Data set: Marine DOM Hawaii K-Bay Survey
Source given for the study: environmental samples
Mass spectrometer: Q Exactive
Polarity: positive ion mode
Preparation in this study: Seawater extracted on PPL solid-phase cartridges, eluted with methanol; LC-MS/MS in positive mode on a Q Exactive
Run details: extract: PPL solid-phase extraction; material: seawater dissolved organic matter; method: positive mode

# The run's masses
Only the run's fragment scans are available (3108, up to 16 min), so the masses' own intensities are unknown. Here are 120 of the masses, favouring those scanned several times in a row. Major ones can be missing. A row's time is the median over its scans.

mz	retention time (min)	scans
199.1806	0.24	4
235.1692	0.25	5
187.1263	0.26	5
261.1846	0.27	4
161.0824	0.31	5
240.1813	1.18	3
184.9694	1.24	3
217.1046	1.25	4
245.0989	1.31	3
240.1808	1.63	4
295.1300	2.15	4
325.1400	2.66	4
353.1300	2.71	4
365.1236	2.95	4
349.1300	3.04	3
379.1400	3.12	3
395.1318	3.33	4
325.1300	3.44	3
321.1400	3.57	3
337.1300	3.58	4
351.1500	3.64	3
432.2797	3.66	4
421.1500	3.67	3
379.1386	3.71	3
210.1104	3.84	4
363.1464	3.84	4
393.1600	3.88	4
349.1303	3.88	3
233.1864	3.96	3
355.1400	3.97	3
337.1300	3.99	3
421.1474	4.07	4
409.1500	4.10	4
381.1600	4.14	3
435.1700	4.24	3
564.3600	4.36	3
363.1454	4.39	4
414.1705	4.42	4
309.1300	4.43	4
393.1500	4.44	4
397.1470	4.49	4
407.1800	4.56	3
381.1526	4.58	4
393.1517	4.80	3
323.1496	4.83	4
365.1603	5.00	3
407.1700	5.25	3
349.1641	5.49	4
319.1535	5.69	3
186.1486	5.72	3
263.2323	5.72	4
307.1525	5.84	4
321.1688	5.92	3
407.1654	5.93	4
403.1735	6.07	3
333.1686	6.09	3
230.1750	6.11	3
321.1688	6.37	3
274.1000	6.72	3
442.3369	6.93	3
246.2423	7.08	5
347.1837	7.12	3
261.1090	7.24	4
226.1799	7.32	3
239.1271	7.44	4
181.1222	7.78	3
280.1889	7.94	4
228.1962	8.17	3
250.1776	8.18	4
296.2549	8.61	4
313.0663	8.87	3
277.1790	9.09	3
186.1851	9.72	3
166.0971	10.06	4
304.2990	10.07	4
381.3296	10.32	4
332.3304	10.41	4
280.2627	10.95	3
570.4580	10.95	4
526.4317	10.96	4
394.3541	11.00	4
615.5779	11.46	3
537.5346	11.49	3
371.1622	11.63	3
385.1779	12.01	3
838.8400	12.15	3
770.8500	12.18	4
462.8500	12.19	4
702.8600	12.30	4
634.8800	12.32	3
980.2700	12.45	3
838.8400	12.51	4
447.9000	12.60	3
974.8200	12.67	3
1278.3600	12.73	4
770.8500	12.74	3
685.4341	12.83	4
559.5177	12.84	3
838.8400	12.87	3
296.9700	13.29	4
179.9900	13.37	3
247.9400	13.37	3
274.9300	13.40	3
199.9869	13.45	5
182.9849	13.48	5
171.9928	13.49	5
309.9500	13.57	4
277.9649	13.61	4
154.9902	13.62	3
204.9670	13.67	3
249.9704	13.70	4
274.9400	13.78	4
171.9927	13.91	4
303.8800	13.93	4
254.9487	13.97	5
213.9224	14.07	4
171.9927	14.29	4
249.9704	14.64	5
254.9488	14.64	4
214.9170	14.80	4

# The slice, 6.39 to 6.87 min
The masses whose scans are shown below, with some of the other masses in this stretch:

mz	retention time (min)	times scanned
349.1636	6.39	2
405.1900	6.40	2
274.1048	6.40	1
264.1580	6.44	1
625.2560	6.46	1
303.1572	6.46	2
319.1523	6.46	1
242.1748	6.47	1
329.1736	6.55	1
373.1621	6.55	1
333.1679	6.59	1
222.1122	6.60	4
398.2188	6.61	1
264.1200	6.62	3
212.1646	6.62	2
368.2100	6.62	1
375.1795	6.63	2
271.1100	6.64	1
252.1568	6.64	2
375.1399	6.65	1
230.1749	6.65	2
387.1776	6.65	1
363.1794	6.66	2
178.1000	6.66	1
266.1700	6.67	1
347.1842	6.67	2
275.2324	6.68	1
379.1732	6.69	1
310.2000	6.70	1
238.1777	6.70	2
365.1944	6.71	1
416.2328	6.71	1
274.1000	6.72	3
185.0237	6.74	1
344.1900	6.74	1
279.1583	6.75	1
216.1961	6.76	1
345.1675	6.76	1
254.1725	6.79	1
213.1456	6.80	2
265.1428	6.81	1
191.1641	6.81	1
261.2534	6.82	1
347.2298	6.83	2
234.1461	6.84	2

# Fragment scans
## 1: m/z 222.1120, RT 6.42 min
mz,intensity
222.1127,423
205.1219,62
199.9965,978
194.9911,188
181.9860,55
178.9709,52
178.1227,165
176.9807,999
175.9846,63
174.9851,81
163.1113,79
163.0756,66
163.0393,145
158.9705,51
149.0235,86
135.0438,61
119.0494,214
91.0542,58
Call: Best ion formula, uncertain: C12H16NO3+. This scan alone may not settle the call. Some main peaks are unassigned, so the spectrum may be mixed.

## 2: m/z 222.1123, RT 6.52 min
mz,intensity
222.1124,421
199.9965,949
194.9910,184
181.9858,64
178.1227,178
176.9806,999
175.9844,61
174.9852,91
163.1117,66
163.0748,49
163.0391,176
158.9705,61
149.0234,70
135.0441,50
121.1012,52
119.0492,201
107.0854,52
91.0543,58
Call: Best ion formula, uncertain: C12H16NO3+. This scan alone may not settle the call. Some main peaks are unassigned, so the spectrum may be mixed.

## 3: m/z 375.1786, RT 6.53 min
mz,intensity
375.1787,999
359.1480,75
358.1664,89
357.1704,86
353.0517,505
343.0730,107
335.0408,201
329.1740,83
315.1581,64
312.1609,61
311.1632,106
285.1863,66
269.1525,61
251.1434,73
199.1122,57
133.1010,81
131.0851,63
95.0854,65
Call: Composition C21H27O6+; not identified further. This scan alone may not settle the call. Estimated probability 0.93.
Peak formulas, by exact mass: 375.1787 C21H27O6+ (precursor); 359.1480 C20H23O6+ (loss of CH4); 357.1704 C21H25O5+ (loss of H2O); 329.1740 C20H25O4+ (loss of CH2O2); 315.1581 C19H23O4+ (loss of C2H4O2); 311.1632 C20H23O3+ (loss of CH2O2 + H2O); 285.1863 C19H25O2+ (loss of C2H2O4); 269.1525 C18H21O2+ (loss of C3H6O4); 251.1434 C18H19O+ (loss of C3H8O5); 199.1122 C14H15O+ (loss of C7H12O5); 133.1010 C10H13+; 131.0851 C10H11+; 95.0854 C7H11+

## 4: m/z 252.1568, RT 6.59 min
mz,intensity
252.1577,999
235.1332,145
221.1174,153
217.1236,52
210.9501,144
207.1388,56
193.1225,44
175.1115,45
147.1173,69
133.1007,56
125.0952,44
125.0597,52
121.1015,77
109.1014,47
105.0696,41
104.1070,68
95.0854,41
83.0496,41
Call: C12H23NNaO3+; most likely C12H23NO3 as [M+Na]+. No structure assigned. Estimated probability 0.92. Likely class: Fatty Acyls. This ion alone may not settle the call.
Peak formulas, by exact mass: 252.1577 C12H23NNaO3+ (precursor); 193.1225 C12H17O2+; 175.1115 C12H15O+; 147.1173 C11H15+; 133.1007 C10H13+; 125.0952 C8H13O+ (loss of C4H10NNaO2); 125.0597 C7H9O2+; 121.1015 C9H13+; 109.1014 C8H13+ (loss of C4H10NNaO3); 105.0696 C8H9+; 104.1070 C5H14NO+ (loss of C7H9NaO2); 95.0854 C7H11+ (loss of C5H12NNaO3); 83.0496 C5H7O+ (loss of C7H16NNaO2)

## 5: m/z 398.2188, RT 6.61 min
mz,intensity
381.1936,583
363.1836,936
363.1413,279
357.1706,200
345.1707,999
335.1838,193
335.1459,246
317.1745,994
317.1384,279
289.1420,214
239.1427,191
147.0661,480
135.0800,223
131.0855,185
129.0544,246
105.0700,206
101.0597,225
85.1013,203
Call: C20H32NO7+; most likely C20H28O7 as [M+NH4]+. No structure assigned. This scan alone may not settle the call. Estimated probability 0.78.
Peak formulas, by exact mass: 345.1707 C20H25O5+ (loss of 2 H2O + NH3); 335.1838 C19H27O5+ (loss of CH5NO2); 317.1745 C19H25O4+; 317.1384 C18H21O5+; 289.1420 C17H21O4+; 239.1427 C17H19O+; 147.0661 C6H11O4+; 135.0800 C9H11O+; 131.0855 C10H11+; 129.0544 C6H9O3+; 105.0700 C8H9+; 101.0597 C5H9O2+; 85.1013 C6H13+

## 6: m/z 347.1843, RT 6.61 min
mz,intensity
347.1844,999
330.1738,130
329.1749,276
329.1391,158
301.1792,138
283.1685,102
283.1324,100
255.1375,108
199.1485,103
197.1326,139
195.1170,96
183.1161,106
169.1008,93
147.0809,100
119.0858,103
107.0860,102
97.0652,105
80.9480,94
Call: Composition C20H27O5+; not identified further. Estimated probability 0.99.
Peak formulas, by exact mass: 347.1844 C20H27O5+ (precursor); 329.1749 C20H25O4+ (loss of H2O); 301.1792 C19H25O3+ (loss of CH2O2); 283.1685 C19H23O2+ (loss of CH2O2 + H2O); 283.1324 C18H19O3+; 255.1375 C17H19O2+ (loss of C3H8O3); 199.1485 C15H19+ (loss of C5H8O5); 197.1326 C15H17+ (loss of C5H10O5); 195.1170 C15H15+ (loss of C5H12O5); 183.1161 C14H15+ (loss of C6H12O5); 169.1008 C13H13+ (loss of C7H14O5); 147.0809 C10H11O+; 119.0858 C9H11+; 107.0860 C8H11+; 97.0652 C6H9O+

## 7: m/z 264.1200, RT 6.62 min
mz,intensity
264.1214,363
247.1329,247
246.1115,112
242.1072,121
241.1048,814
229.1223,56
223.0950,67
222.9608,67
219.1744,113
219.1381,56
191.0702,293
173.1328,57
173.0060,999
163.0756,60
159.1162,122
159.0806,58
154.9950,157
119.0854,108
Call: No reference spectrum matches. Formula: undetermined. Low-mass fragments fit 119.0854 C9H11+.

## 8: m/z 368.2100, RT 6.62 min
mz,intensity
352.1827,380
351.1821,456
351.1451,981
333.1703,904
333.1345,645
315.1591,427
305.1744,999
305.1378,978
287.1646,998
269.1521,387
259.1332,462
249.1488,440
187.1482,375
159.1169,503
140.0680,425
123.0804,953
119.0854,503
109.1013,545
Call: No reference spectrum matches. Formula: undetermined. Low-mass fragments fit 159.1169 C12H15+, 119.0854 C9H11+, 109.1013 C8H13+.

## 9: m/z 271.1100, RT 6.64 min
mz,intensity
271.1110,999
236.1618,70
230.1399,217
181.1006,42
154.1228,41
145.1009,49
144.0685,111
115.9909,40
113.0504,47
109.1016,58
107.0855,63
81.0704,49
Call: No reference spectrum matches. Formula: undetermined. Low-mass fragments fit 145.1009 C11H13+, 109.1016 C8H13+, 107.0855 C8H11+, 81.0704 C6H9+.

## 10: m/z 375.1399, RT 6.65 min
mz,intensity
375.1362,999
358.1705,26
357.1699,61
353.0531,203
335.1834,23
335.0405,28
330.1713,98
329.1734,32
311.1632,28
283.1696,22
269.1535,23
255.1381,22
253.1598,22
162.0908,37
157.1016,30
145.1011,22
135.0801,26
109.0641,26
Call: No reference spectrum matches. Formula: undetermined. Low-mass fragments fit 157.1016 C12H13+, 145.1011 C11H13+.

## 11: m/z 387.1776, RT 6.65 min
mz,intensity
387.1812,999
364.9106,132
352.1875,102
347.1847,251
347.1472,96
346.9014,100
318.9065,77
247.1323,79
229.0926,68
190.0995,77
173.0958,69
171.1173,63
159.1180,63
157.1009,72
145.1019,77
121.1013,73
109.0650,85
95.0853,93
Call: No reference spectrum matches. Formula: undetermined. Low-mass fragments fit 171.1173 C13H15+, 157.1009 C12H13+, 145.1019 C11H13+, 121.1013 C9H13+, 95.0853 C7H11+.

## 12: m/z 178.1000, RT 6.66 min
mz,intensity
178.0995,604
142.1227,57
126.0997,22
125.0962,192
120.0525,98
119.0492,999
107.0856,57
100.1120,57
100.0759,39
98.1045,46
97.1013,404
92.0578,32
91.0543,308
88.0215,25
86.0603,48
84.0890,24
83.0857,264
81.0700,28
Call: [M+H]+ of C8H16ClNO; best candidate, uncertain: 8-chlorooctanamide, NC(=O)CCCCCCCCl. Estimated probability 0.52.
Peak formulas, by exact mass: 178.0995 C8H17ClNO+ (precursor); 142.1227 C8H16NO+ (loss of HCl); 100.1120 C6H14N+ (loss of C2H3ClO); 97.1013 C7H13+ (loss of CH4ClNO); 86.0603 C4H8NO+ (loss of C4H9Cl); 83.0857 C6H11+ (loss of C2H6ClNO)
Candidates for C8H16ClNO [M+H]+, with the chance of each: 8-chlorooctanamide, NC(=O)CCCCCCCCl, p=0.52; not listed, p=0.48

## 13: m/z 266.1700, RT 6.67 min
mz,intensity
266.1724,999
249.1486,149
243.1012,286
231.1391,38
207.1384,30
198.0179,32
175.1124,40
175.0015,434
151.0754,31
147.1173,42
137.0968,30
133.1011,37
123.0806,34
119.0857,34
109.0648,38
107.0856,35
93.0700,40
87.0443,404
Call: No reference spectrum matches. Formula: undetermined. Low-mass fragments fit 147.1173 C11H15+, 133.1011 C10H13+, 119.0857 C9H11+, 107.0856 C8H11+, 93.0700 C7H9+, 87.0443 C4H7O2+.

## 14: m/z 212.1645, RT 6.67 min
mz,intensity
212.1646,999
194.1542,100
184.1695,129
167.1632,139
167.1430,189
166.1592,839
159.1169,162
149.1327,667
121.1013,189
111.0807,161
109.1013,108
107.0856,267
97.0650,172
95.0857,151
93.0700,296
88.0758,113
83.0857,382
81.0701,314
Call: Composition C12H22NO2+; not identified further. Estimated probability 1.00.
Peak formulas, by exact mass: 212.1646 C12H22NO2+ (precursor); 194.1542 C12H20NO+ (loss of H2O); 184.1695 C11H22NO+ (loss of CO); 167.1430 C11H19O+ (loss of CH3NO); 166.1592 C11H20N+ (loss of CH2O2); 159.1169 C12H15+ (loss of 2 H2O + NH3); 149.1327 C11H17+ (loss of CH5NO2); 121.1013 C9H13+ (loss of C3H9NO2); 111.0807 C7H11O+ (loss of C5H11NO); 109.1013 C8H13+ (loss of C4H9NO2); 107.0856 C8H11+ (loss of C4H11NO2); 97.0650 C6H9O+ (loss of C6H13NO); 95.0857 C7H11+ (loss of C5H11NO2); 93.0700 C7H9+ (loss of C5H13NO2); 88.0758 C4H10NO+ (loss of C8H12O); 83.0857 C6H11+ (loss of C6H11NO2); 81.0701 C6H9+ (loss of C6H13NO2)

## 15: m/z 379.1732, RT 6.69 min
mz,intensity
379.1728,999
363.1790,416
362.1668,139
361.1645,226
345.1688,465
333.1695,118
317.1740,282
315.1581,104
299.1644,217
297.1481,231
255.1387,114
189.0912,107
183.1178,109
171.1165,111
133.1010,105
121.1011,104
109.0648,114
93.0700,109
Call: Probably not a sample metabolite as such: calcium adduct ion, CaC15H33NO5S+. Estimated probability 0.52.

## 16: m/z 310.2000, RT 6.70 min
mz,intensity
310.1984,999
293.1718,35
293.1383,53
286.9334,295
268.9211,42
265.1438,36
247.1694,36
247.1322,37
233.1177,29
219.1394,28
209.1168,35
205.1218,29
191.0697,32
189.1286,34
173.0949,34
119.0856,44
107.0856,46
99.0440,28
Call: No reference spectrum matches. Formula: undetermined. Mass differences fit C2H7N to 265.1438. Low-mass fragments fit 119.0856 C9H11+, 107.0856 C8H11+.

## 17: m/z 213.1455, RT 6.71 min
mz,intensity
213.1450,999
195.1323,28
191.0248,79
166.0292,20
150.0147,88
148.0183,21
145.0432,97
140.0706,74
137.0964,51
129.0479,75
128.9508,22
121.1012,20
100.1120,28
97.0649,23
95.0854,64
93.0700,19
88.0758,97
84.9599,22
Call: Composition C10H22NaO3+; not identified further. This ion alone may not settle the call.

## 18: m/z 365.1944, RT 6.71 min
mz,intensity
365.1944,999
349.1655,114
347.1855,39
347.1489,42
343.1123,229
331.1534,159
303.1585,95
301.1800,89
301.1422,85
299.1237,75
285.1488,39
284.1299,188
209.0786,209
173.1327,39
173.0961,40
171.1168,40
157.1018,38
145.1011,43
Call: C20H29O6+; most likely C20H28O6 as [M+H]+. No structure assigned. Estimated probability 0.83.
Peak formulas, by exact mass: 365.1944 C20H29O6+ (precursor); 349.1655 C19H25O6+ (loss of CH4); 347.1855 C20H27O5+ (loss of H2O); 331.1534 C19H23O5+; 303.1585 C18H23O4+ (loss of C2H6O2); 301.1800 C19H25O3+ (loss of CH2O2 + H2O); 301.1422 C18H21O4+; 285.1488 C18H21O3+; 173.1327 C13H17+ (loss of C7H12O6); 173.0961 C12H13O+ (loss of C8H16O5); 171.1168 C13H15+ (loss of C7H14O6); 157.1018 C12H13+; 145.1011 C11H13+

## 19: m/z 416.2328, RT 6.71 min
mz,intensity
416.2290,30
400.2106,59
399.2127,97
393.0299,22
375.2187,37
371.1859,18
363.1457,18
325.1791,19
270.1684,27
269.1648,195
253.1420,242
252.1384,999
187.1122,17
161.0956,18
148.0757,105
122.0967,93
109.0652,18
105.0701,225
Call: C26H30N3O2+; most likely C26H29N3O2 as [M+H]+. No structure assigned. This scan alone may not settle the call. Estimated probability 0.87.
Peak formulas, by exact mass: 416.2290 C26H30N3O2+ (precursor); 269.1648 C17H21N2O+ (loss of C9H9NO); 252.1384 C17H18NO+ (loss of C9H12N2O); 148.0757 C9H10NO+; 122.0967 C8H12N+; 105.0701 C8H9+
Candidates for C26H29N3O2 [M+H]+, with the chance of each: Molleurea A, O=C(NCCc1ccccc1)NCCc1ccccc1C(=O)NCCc1ccccc1, p=0.42; NCCc1ccccc1C(=O)NCCc1ccccc1C(=O)NCCc1ccccc1 (in silico), p=0.03; not listed, p=0.55

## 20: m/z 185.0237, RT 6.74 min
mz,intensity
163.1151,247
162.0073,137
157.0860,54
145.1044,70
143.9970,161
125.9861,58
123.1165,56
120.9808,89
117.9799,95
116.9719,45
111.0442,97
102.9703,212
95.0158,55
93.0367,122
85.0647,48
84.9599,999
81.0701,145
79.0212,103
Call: Probably not a sample metabolite as such: calcium adduct ion, CaC5H9N2O3+. This scan alone may not settle the call. Estimated probability 0.91.

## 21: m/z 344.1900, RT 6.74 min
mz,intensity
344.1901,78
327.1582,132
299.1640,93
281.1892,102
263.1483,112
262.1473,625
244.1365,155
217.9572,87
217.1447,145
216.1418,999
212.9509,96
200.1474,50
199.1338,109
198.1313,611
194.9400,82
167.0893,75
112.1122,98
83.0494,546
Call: C17H30NO4S+; most likely C17H29NO4S as [M+H]+. No structure assigned. Estimated probability 0.83.
Peak formulas, by exact mass: 344.1901 C17H30NO4S+ (precursor); 262.1473 C12H24NO3S+ (loss of C5H6O); 244.1365 C12H22NO2S+ (loss of C5H8O2); 216.1418 C11H22NOS+ (loss of C6H8O3); 200.1474 C11H22NS+ (loss of C6H8O4); 198.1313 C11H20NS+ (loss of C6H10O4); 167.0893 C10H15S+ (loss of C7H15NO4); 112.1122 C7H14N+; 83.0494 C5H7O+

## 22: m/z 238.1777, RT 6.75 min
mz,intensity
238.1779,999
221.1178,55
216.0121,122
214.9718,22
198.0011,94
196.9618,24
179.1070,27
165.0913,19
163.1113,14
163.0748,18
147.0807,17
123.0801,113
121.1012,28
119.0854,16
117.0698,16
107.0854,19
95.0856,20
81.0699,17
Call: Best ion formula, uncertain: C12H25NNaO2+. This scan alone may not settle the call.

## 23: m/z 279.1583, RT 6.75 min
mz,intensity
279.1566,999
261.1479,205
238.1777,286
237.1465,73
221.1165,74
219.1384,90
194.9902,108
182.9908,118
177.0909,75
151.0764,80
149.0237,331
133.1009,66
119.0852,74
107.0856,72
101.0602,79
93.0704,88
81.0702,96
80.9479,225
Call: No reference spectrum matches. Formula: undetermined. Mass differences fit H2O to 261.1479, C2H4O2 to 219.1384, C6H10O4 to 133.1009. Low-mass fragments fit 151.0764 C9H11O2+, 133.1009 C10H13+, 119.0852 C9H11+, 107.0856 C8H11+, 101.0602 C5H9O2+, 93.0704 C7H9+, 81.0702 C6H9+.

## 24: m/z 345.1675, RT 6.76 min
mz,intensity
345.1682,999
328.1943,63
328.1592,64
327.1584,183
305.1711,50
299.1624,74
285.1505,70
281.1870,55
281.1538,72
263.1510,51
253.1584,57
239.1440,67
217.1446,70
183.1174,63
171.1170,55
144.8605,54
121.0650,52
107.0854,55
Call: Best ion formula, uncertain: C20H25O5+. This scan alone may not settle the call. Estimated probability 0.79.
Peak formulas, by exact mass: 345.1682 C20H25O5+ (precursor); 327.1584 C20H23O4+ (loss of H2O); 299.1624 C19H23O3+ (loss of CH2O2); 281.1538 C19H21O2+ (loss of CH2O2 + H2O); 253.1584 C18H21O+ (loss of C2H4O4); 239.1440 C17H19O+ (loss of C3H6O4); 183.1174 C14H15+ (loss of C6H10O5); 171.1170 C13H15+ (loss of C7H10O5); 121.0650 C8H9O+; 107.0854 C8H11+

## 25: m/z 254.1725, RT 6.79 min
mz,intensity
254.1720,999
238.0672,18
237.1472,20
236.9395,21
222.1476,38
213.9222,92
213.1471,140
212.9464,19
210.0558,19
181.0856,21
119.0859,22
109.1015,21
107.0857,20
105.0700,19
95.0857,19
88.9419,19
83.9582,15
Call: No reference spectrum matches. Formula: undetermined. Mass differences fit NH3 to 237.1472, CH4O to 222.1476.

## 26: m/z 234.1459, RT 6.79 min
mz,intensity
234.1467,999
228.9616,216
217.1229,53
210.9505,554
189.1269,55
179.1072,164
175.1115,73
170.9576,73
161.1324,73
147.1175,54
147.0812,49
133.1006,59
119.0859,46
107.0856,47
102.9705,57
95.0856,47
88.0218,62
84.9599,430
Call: Best ion formula, uncertain: C12H21NNaO2+. This ion alone may not settle the call. Some main peaks are unassigned, so the spectrum may be mixed.

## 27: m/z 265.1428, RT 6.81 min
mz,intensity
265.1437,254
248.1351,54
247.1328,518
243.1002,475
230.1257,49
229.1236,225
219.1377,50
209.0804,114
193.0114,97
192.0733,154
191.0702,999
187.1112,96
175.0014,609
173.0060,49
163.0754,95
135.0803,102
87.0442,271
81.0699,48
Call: C15H21O4+; most likely C15H20O4 as [M+H]+. No structure assigned. Estimated probability 0.88.
Peak formulas, by exact mass: 265.1437 C15H21O4+ (precursor); 247.1328 C15H19O3+ (loss of H2O); 229.1236 C15H17O2+ (loss of 2 H2O); 219.1377 C14H19O2+ (loss of CH2O2); 209.0804 C11H13O4+ (loss of C4H8); 191.0702 C11H11O3+ (loss of C4H10O); 187.1112 C13H15O+ (loss of C2H6O3); 163.0754 C10H11O2+ (loss of C5H10O2); 135.0803 C9H11O+ (loss of C6H10O3); 87.0442 C4H7O2+ (loss of C11H14O2); 81.0699 C6H9+ (loss of C9H12O4)

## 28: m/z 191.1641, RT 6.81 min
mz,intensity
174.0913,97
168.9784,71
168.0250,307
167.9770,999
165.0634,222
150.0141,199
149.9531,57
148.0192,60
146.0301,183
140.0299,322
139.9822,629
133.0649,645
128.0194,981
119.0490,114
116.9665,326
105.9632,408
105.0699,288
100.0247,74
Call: Best ion formula, uncertain: C10H23O3+. This scan alone may not settle the call. Some main peaks are unassigned, so the spectrum may be mixed.

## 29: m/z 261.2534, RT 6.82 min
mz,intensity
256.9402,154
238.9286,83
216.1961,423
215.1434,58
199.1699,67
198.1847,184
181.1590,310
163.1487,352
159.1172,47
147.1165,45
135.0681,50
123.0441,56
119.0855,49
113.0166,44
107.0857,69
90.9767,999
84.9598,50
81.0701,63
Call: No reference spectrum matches. Formula: undetermined. Mass differences fit C2H7N to 216.1961.

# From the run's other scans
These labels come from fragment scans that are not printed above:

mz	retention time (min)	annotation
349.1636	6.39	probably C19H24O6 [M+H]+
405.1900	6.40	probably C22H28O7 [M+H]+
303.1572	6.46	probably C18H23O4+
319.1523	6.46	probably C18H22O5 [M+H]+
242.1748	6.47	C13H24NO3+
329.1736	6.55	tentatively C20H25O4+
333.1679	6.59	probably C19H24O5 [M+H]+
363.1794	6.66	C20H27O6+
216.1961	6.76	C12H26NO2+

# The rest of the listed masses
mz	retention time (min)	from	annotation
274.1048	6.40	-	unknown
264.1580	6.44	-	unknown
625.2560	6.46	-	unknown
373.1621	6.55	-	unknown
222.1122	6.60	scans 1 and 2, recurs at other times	tentatively C12H16NO3+ (the spectrum may be mixed) (perhaps background, or a peak's tail)
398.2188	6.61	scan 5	probably C20H28O7 [M+NH4]+
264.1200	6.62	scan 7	unknown
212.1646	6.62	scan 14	C12H22NO2+
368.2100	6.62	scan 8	unknown
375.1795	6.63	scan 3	probably C21H27O6+
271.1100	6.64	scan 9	unknown
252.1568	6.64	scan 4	probably C12H23NO3 [M+Na]+
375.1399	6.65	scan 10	unknown
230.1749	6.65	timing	probably [M+H]+ of the molecule that gives 252.1568 (C12H23NO3)
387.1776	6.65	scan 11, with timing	probably [M+Na]+ of the molecule that gives 365.1944 (C20H28O6)
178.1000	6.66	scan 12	tentatively 8-chlorooctanamide, C8H16ClNO [M+H]+
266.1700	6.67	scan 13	unknown
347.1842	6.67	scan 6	C20H27O5+
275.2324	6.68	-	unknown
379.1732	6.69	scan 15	probably a calcium adduct ion
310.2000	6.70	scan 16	unknown
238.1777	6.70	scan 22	tentatively C12H25NNaO2+
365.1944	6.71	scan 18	probably C20H28O6 [M+H]+
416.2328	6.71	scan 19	probably C26H29N3O2 [M+H]+
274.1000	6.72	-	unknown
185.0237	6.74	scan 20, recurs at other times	probably a calcium adduct ion (perhaps background, or a peak's tail)
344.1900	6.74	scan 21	probably C17H29NO4S [M+H]+
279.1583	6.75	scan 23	unknown
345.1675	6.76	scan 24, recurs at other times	tentatively C20H25O5+ (perhaps background, or a peak's tail)
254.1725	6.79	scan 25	unknown
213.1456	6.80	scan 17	probably C10H22NaO3+
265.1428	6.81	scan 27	probably C15H20O4 [M+H]+
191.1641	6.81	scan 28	tentatively C10H23O3+ (the spectrum may be mixed)
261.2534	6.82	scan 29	unknown
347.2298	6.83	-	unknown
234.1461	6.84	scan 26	tentatively C12H21NNaO2+ (the spectrum may be mixed)

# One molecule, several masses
- At 6.64 min, 2 masses probably come from one molecule, C12H23NO3: 252.1568 [M+Na]+ and 230.1749 [M+H]+.
- At 6.71 min, 2 masses probably come from one molecule, C20H28O6: 365.1944 [M+H]+ and 387.1776 [M+Na]+.